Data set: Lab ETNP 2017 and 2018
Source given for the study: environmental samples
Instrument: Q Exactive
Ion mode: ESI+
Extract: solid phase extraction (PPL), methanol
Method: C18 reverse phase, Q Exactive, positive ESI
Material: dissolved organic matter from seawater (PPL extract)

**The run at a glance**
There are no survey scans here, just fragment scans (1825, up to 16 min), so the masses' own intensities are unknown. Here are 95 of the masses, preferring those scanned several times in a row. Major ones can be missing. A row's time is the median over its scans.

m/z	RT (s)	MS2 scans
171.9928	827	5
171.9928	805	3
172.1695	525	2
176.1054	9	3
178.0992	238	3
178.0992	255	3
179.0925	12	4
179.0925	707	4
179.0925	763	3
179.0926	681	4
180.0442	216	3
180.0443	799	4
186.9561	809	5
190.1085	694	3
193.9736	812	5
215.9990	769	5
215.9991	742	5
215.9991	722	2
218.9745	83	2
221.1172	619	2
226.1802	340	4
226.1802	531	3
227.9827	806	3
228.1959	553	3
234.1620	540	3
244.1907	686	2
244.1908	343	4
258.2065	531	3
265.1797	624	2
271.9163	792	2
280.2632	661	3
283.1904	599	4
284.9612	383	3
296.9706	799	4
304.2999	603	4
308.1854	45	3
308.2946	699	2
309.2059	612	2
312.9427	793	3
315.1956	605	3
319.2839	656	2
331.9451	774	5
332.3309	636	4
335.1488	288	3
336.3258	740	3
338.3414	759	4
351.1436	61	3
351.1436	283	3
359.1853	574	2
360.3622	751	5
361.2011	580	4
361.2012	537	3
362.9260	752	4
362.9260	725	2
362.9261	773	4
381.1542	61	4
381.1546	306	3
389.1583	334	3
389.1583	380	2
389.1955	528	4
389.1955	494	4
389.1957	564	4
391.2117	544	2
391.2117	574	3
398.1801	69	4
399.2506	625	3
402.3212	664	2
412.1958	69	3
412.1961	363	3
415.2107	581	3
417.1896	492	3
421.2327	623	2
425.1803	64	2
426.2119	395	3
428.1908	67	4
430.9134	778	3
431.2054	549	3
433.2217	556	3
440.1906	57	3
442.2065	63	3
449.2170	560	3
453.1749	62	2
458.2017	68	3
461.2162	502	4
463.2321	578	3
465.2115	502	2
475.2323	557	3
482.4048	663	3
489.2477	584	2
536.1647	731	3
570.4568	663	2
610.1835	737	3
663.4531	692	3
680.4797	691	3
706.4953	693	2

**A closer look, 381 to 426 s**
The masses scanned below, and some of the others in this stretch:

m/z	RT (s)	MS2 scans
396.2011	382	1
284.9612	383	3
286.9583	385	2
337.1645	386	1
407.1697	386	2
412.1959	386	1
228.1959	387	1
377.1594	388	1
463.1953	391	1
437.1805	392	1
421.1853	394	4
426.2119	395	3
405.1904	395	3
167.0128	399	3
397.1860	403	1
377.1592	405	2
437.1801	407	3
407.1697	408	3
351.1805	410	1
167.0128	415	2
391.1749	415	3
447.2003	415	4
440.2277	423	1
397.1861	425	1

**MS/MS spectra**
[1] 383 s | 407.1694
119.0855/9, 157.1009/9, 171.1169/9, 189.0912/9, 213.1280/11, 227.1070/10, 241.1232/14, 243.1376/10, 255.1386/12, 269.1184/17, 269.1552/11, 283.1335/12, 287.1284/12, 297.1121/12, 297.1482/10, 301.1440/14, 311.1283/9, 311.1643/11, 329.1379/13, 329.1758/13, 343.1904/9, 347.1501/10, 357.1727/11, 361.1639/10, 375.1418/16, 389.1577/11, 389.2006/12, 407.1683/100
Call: C21H27O8+; most likely C21H26O8 as [M+H]+. No structure assigned. Estimated probability 0.86.
Fragment ions:
  119.0855 C9H11+
  157.1009 C12H13+
  171.1169 C13H15+
  189.0912 C12H13O2+
  213.1280 C15H17O+
  227.1070 C15H15O2+
  241.1232 C16H17O2+
  243.1376 C16H19O2+
  255.1386 C17H19O2+
  283.1335 C18H19O3+
  287.1284 C17H19O4+
  297.1121 C18H17O4+
  297.1482 C19H21O3+
  301.1440 C18H21O4+
  311.1283 C19H19O4+
  311.1643 C20H23O3+
  329.1379 C19H21O5+
  329.1758 C20H25O4+
  347.1501 C19H23O6+
  361.1639 C20H25O6+
  407.1683 precursor

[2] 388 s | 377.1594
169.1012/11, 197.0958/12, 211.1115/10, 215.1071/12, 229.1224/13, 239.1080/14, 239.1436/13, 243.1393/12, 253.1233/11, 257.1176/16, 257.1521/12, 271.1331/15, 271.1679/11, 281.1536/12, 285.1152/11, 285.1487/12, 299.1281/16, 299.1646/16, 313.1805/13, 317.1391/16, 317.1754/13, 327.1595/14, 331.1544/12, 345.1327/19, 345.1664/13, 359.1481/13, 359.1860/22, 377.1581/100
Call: Composition C20H25O7+; not identified further. Possibly formed in the source. Estimated probability 1.00.
Fragment ions:
  169.1012 C13H13+
  197.0958 C14H13O+
  211.1115 C15H15O+
  215.1071 C14H15O2+
  229.1224 C15H17O2+
  239.1436 C17H19O+
  253.1233 C17H17O2+
  257.1176 C16H17O3+
  271.1331 C17H19O3+
  281.1536 C19H21O2+
  285.1487 C18H21O3+
  299.1281 C18H19O4+
  299.1646 C19H23O3+
  317.1391 C18H21O5+
  331.1544 C19H23O5+
  345.1327 C19H21O6+
  359.1481 C20H23O6+
  377.1581 precursor

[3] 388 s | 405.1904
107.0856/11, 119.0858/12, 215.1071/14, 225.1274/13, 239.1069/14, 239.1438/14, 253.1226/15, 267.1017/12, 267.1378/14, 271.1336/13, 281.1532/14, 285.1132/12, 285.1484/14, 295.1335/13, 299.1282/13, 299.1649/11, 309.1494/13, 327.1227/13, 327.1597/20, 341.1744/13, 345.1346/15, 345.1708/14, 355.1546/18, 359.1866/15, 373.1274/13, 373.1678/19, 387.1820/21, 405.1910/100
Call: C22H29O7+; most likely C22H28O7 as [M+H]+. No structure assigned. Estimated probability 0.83.
Fragment ions:
  107.0856 C8H11+
  119.0858 C9H11+
  215.1071 C14H15O2+
  225.1274 C16H17O+
  239.1069 C16H15O2+
  239.1438 C17H19O+
  253.1226 C17H17O2+
  267.1378 C18H19O2+
  271.1336 C17H19O3+
  281.1532 C19H21O2+
  285.1132 C17H17O4+
  285.1484 C18H21O3+
  295.1335 C19H19O3+
  299.1282 C18H19O4+
  299.1649 C19H23O3+
  309.1494 C20H21O3+
  327.1227 C19H19O5+
  327.1597 C20H23O4+
  341.1744 C21H25O4+
  345.1346 C19H21O6+
  345.1708 C20H25O5+
  355.1546 C21H23O5+
  359.1866 C21H27O5+
  405.1910 precursor

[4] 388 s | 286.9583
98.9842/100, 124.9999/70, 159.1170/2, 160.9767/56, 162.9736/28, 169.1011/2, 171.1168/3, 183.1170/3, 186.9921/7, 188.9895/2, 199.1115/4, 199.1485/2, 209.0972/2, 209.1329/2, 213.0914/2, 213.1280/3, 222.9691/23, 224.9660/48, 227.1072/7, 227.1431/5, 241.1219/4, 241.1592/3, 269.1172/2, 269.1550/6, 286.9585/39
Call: Tentative composition C6H13Cl3O4P+. The selected precursor is its M+2 isotope peak.

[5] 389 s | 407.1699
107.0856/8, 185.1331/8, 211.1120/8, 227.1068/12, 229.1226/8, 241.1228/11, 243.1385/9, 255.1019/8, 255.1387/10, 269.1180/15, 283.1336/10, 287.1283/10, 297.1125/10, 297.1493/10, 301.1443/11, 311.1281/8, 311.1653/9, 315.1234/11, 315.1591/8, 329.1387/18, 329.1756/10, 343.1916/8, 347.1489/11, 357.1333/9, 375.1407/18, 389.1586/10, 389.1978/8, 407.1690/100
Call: C21H27O8+; most likely C21H26O8 as [M+H]+. No structure assigned. Estimated probability 0.87.
Fragment ions:
  107.0856 C8H11+
  185.1331 C14H17+
  211.1120 C15H15O+
  227.1068 C15H15O2+
  229.1226 C15H17O2+
  241.1228 C16H17O2+
  243.1385 C16H19O2+
  255.1019 C16H15O3+
  255.1387 C17H19O2+
  269.1180 C17H17O3+
  283.1336 C18H19O3+
  287.1283 C17H19O4+
  297.1125 C18H17O4+
  297.1493 C19H21O3+
  301.1443 C18H21O4+
  311.1281 C19H19O4+
  311.1653 C20H23O3+
  315.1234 C18H19O5+
  315.1591 C19H23O4+
  329.1387 C19H21O5+
  329.1756 C20H25O4+
  347.1489 C19H23O6+
  357.1333 C20H21O6+
  389.1586 C21H25O7+
  407.1690 precursor

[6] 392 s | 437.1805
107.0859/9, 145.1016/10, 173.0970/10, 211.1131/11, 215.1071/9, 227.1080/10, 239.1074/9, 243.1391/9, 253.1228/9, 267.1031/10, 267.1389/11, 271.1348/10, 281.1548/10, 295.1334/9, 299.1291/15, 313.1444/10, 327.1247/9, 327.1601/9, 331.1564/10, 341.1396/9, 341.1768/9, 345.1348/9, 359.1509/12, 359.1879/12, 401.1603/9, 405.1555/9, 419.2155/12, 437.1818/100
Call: Tentative composition C22H29O9+.

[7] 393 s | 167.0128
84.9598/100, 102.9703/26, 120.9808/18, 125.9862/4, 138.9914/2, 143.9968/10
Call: Reads as inorganic or metal-containing ion. Estimated probability 0.80.

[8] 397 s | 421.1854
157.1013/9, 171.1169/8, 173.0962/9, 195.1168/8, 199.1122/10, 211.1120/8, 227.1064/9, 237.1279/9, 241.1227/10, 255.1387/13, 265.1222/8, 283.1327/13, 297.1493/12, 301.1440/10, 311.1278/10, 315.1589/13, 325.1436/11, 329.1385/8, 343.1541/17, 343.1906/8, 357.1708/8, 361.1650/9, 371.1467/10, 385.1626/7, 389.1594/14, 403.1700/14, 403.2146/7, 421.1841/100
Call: C22H29O8+; most likely C22H28O8 as [M+H]+. No structure assigned. Estimated probability 0.83.
Fragment ions:
  157.1013 C12H13+
  171.1169 C13H15+
  173.0962 C12H13O+
  195.1168 C15H15+
  199.1122 C14H15O+
  211.1120 C15H15O+
  227.1064 C15H15O2+
  237.1279 C17H17O+
  241.1227 C16H17O2+
  255.1387 C17H19O2+
  283.1327 C18H19O3+
  297.1493 C19H21O3+
  301.1440 C18H21O4+
  311.1278 C19H19O4+
  315.1589 C19H23O4+
  325.1436 C20H21O4+
  329.1385 C19H21O5+
  343.1541 C20H23O5+
  343.1906 C21H27O4+
  357.1708 C21H25O5+
  361.1650 C20H25O6+
  389.1594 C21H25O7+
  421.1841 precursor

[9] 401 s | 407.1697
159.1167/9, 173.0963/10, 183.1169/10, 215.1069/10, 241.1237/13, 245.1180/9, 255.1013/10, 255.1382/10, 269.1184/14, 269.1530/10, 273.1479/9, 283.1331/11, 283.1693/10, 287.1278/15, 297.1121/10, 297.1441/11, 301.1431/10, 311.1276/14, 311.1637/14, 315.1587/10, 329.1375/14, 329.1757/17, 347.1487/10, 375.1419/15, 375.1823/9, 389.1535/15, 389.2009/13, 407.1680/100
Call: Tentative composition C21H27O8+. Estimated probability 0.63.
Possible structures for C21H26O8 [M+H]+ (probability):
  Ailantinol A, COC(=O)C(C)C1CC(=O)OC2CC3C(C)=CC(=O)C(O)C3(C)C3C(=O)OCC213: 0.30
  COC(=O)CC1C(C)C(=O)OC2CC3C(C)=CC(=O)C(O)C3(C)C3C(=O)OCC213: 0.03
  not listed: 0.67
Fragment ions:
  159.1167 C12H15+
  173.0963 C12H13O+
  183.1169 C14H15+
  215.1069 C14H15O2+
  245.1180 C15H17O3+
  255.1013 C16H15O3+
  255.1382 C17H19O2+
  269.1530 C18H21O2+
  273.1479 C17H21O3+
  283.1331 C18H19O3+
  283.1693 C19H23O2+
  287.1278 C17H19O4+
  297.1121 C18H17O4+
  301.1431 C18H21O4+
  311.1276 C19H19O4+
  311.1637 C20H23O3+
  315.1587 C19H23O4+
  329.1375 C19H21O5+
  329.1757 C20H25O4+
  347.1487 C19H23O6+
  407.1680 precursor

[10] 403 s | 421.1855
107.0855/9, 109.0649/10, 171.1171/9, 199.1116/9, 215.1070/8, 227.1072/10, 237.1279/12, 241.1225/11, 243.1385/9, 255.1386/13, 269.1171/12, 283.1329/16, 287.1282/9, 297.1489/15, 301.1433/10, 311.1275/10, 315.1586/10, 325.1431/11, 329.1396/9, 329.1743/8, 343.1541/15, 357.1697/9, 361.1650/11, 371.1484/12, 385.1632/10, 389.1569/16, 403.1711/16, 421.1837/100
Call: C22H29O8+; most likely C22H28O8 as [M+H]+. No structure assigned. Estimated probability 0.88.
Fragment ions:
  107.0855 C8H11+
  109.0649 C7H9O+
  171.1171 C13H15+
  199.1116 C14H15O+
  215.1070 C14H15O2+
  227.1072 C15H15O2+
  237.1279 C17H17O+
  241.1225 C16H17O2+
  243.1385 C16H19O2+
  255.1386 C17H19O2+
  269.1171 C17H17O3+
  283.1329 C18H19O3+
  287.1282 C17H19O4+
  297.1489 C19H21O3+
  301.1433 C18H21O4+
  311.1275 C19H19O4+
  315.1586 C19H23O4+
  325.1431 C20H21O4+
  329.1396 C19H21O5+
  329.1743 C20H25O4+
  343.1541 C20H23O5+
  357.1697 C21H25O5+
  361.1650 C20H25O6+
  371.1484 C21H23O6+
  385.1632 C22H25O6+
  421.1837 precursor

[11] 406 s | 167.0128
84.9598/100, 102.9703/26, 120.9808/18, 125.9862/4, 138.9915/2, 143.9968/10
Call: Reads as inorganic or metal-containing ion. Estimated probability 0.80.

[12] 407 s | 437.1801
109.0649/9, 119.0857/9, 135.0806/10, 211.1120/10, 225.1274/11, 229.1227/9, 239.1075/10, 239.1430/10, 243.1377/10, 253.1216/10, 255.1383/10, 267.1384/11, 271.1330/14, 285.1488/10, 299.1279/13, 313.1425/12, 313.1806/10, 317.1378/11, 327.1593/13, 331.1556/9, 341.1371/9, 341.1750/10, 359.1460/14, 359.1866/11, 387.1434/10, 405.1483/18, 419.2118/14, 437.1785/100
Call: C22H29O9+; most likely C22H28O9 as [M+H]+. No structure assigned. This scan alone may not settle the call. Estimated probability 0.84.
Fragment ions:
  109.0649 C7H9O+
  119.0857 C9H11+
  135.0806 C9H11O+
  211.1120 C15H15O+
  225.1274 C16H17O+
  229.1227 C15H17O2+
  239.1075 C16H15O2+
  239.1430 C17H19O+
  243.1377 C16H19O2+
  253.1216 C17H17O2+
  255.1383 C17H19O2+
  267.1384 C18H19O2+
  271.1330 C17H19O3+
  285.1488 C18H21O3+
  299.1279 C18H19O4+
  313.1425 C19H21O4+
  313.1806 C20H25O3+
  317.1378 C18H21O5+
  327.1593 C20H23O4+
  341.1371 C20H21O5+
  341.1750 C21H25O4+
  359.1866 C21H27O5+
  387.1434 C21H23O7+
  437.1785 precursor

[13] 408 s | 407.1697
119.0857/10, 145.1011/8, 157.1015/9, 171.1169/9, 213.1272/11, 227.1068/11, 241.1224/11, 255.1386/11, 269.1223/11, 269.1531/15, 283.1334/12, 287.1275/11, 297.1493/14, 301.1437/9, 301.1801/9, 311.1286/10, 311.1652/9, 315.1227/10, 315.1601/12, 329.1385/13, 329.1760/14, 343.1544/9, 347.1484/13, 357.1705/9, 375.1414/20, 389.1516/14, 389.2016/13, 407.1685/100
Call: Tentative composition C21H27O8+. Estimated probability 0.55.
Fragment ions:
  119.0857 C9H11+
  145.1011 C11H13+
  157.1015 C12H13+
  171.1169 C13H15+
  213.1272 C15H17O+
  227.1068 C15H15O2+
  241.1224 C16H17O2+
  255.1386 C17H19O2+
  269.1223 C10H21O8+
  269.1531 C18H21O2+
  283.1334 C18H19O3+
  287.1275 C17H19O4+
  297.1493 C19H21O3+
  301.1437 C18H21O4+
  301.1801 C19H25O3+
  311.1286 C19H19O4+
  311.1652 C20H23O3+
  315.1227 C18H19O5+
  315.1601 C19H23O4+
  329.1385 C19H21O5+
  329.1760 C20H25O4+
  343.1544 C20H23O5+
  347.1484 C19H23O6+
  407.1685 precursor

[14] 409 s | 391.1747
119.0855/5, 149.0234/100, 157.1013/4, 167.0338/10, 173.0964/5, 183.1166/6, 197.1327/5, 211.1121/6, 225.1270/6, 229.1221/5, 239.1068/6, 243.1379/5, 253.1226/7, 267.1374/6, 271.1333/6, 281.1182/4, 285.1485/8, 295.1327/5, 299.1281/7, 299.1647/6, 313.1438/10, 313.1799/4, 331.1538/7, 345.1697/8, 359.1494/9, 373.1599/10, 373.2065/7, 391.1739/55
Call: C21H27O7+; most likely C21H26O7 as [M+H]+. No structure assigned. Estimated probability 0.78.
Fragment ions:
  119.0855 C9H11+
  149.0234 C8H5O3+
  157.1013 C12H13+
  167.0338 C8H7O4+
  173.0964 C12H13O+
  183.1166 C14H15+
  197.1327 C15H17+
  211.1121 C15H15O+
  225.1270 C16H17O+
  229.1221 C15H17O2+
  239.1068 C16H15O2+
  243.1379 C16H19O2+
  253.1226 C17H17O2+
  267.1374 C18H19O2+
  271.1333 C17H19O3+
  281.1182 C18H17O3+
  285.1485 C18H21O3+
  295.1327 C19H19O3+
  299.1281 C18H19O4+
  299.1647 C19H23O3+
  313.1438 C19H21O4+
  313.1799 C20H25O3+
  331.1538 C19H23O5+
  345.1697 C20H25O5+
  359.1494 C20H23O6+
  391.1739 precursor

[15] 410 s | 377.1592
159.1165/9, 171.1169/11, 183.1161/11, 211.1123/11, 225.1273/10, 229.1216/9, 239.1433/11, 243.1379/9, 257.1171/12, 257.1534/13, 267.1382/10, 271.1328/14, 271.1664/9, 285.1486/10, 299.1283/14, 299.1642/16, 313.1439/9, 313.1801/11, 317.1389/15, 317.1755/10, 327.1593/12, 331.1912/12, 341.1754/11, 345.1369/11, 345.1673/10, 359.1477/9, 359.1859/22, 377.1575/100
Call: Composition C20H25O7+; not identified further. Estimated probability 1.00.
Fragment ions:
  159.1165 C12H15+
  171.1169 C13H15+
  183.1161 C14H15+
  211.1123 C15H15O+
  225.1273 C16H17O+
  229.1216 C15H17O2+
  239.1433 C17H19O+
  243.1379 C16H19O2+
  257.1171 C16H17O3+
  257.1534 C17H21O2+
  267.1382 C18H19O2+
  271.1328 C17H19O3+
  285.1486 C18H21O3+
  299.1283 C18H19O4+
  299.1642 C19H23O3+
  313.1439 C19H21O4+
  317.1389 C18H21O5+
  359.1477 C20H23O6+
  377.1575 precursor

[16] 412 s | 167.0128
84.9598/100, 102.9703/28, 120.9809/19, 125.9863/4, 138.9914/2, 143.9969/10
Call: Reads as inorganic or metal-containing ion. Estimated probability 0.80.

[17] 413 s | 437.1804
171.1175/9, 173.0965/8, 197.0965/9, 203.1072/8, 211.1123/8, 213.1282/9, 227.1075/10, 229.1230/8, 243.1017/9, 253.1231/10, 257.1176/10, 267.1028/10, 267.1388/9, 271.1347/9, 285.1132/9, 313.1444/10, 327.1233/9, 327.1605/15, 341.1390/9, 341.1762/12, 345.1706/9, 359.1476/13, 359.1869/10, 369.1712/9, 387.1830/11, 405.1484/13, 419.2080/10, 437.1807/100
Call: C22H29O9+; most likely C22H28O9 as [M+H]+. No structure assigned. Estimated probability 0.79.
Fragment ions:
  171.1175 C13H15+
  173.0965 C12H13O+
  197.0965 C14H13O+
  203.1072 C13H15O2+
  211.1123 C15H15O+
  213.1282 C15H17O+
  227.1075 C15H15O2+
  229.1230 C15H17O2+
  243.1017 C15H15O3+
  253.1231 C17H17O2+
  257.1176 C16H17O3+
  267.1388 C18H19O2+
  285.1132 C17H17O4+
  313.1444 C19H21O4+
  327.1233 C19H19O5+
  327.1605 C20H23O4+
  341.1390 C20H21O5+
  345.1706 C20H25O5+
  359.1476 C20H23O6+
  437.1807 precursor

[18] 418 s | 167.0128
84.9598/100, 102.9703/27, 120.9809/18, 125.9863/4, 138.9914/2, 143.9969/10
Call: Reads as inorganic or metal-containing ion. Estimated probability 0.80.

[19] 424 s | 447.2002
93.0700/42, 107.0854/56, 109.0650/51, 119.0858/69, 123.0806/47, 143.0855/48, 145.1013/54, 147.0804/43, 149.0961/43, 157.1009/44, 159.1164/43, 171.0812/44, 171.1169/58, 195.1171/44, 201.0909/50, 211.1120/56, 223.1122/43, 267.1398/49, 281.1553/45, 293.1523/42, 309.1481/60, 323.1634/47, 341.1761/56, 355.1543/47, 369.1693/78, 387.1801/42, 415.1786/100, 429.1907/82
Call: C24H31O8+; most likely C24H30O8 as [M+H]+. No structure assigned. This scan alone may not settle the call. Estimated probability 0.76.
Fragment ions:
  93.0700 C7H9+
  107.0854 C8H11+
  109.0650 C7H9O+
  119.0858 C9H11+
  123.0806 C8H11O+
  143.0855 C11H11+
  145.1013 C11H13+
  147.0804 C10H11O+
  149.0961 C10H13O+
  157.1009 C12H13+
  159.1164 C12H15+
  171.0812 C12H11O+
  171.1169 C13H15+
  195.1171 C15H15+
  201.0909 C13H13O2+
  211.1120 C15H15O+
  223.1122 C16H15O+
  293.1523 C20H21O2+
  309.1481 C20H21O3+
  323.1634 C21H23O3+
  341.1761 C21H25O4+
  355.1543 C21H23O5+
  369.1693 C22H25O5+
  387.1801 C22H27O6+
  429.1907 C24H29O7+

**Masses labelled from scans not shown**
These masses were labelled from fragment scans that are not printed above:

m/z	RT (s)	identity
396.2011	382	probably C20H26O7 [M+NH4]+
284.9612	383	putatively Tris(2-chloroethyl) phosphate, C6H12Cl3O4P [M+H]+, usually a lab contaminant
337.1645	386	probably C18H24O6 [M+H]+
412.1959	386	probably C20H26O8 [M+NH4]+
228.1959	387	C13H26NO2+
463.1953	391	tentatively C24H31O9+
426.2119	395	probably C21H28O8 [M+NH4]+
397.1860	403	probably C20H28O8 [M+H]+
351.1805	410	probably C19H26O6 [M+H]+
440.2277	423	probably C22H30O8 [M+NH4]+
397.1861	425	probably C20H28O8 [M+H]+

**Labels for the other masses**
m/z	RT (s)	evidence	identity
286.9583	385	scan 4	perhaps an isotope peak of C6H13Cl3O4P+
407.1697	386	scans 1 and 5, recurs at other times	probably C21H26O8 [M+H]+ (perhaps background, or a peak's tail)
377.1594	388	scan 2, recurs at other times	C20H25O7+ (perhaps background, or a peak's tail)
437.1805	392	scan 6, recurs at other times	tentatively C22H29O9+ (perhaps background, or a peak's tail)
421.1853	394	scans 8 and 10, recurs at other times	probably C22H28O8 [M+H]+ (perhaps background, or a peak's tail)
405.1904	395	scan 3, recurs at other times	probably C22H28O7 [M+H]+ (perhaps background, or a peak's tail)
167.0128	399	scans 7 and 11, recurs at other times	probably an inorganic or metal-containing ion (perhaps background, or a peak's tail)
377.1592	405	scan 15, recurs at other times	C20H25O7+ (perhaps background, or a peak's tail)
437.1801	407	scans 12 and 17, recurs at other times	probably C22H28O9 [M+H]+ (perhaps background, or a peak's tail)
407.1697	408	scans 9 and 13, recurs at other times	tentatively C21H27O8+ (perhaps background, or a peak's tail)
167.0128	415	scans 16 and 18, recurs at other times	probably an inorganic or metal-containing ion (perhaps background, or a peak's tail)
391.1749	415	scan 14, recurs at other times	probably C21H26O7 [M+H]+ (perhaps background, or a peak's tail)
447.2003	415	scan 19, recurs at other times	probably C24H30O8 [M+H]+ (perhaps background, or a peak's tail)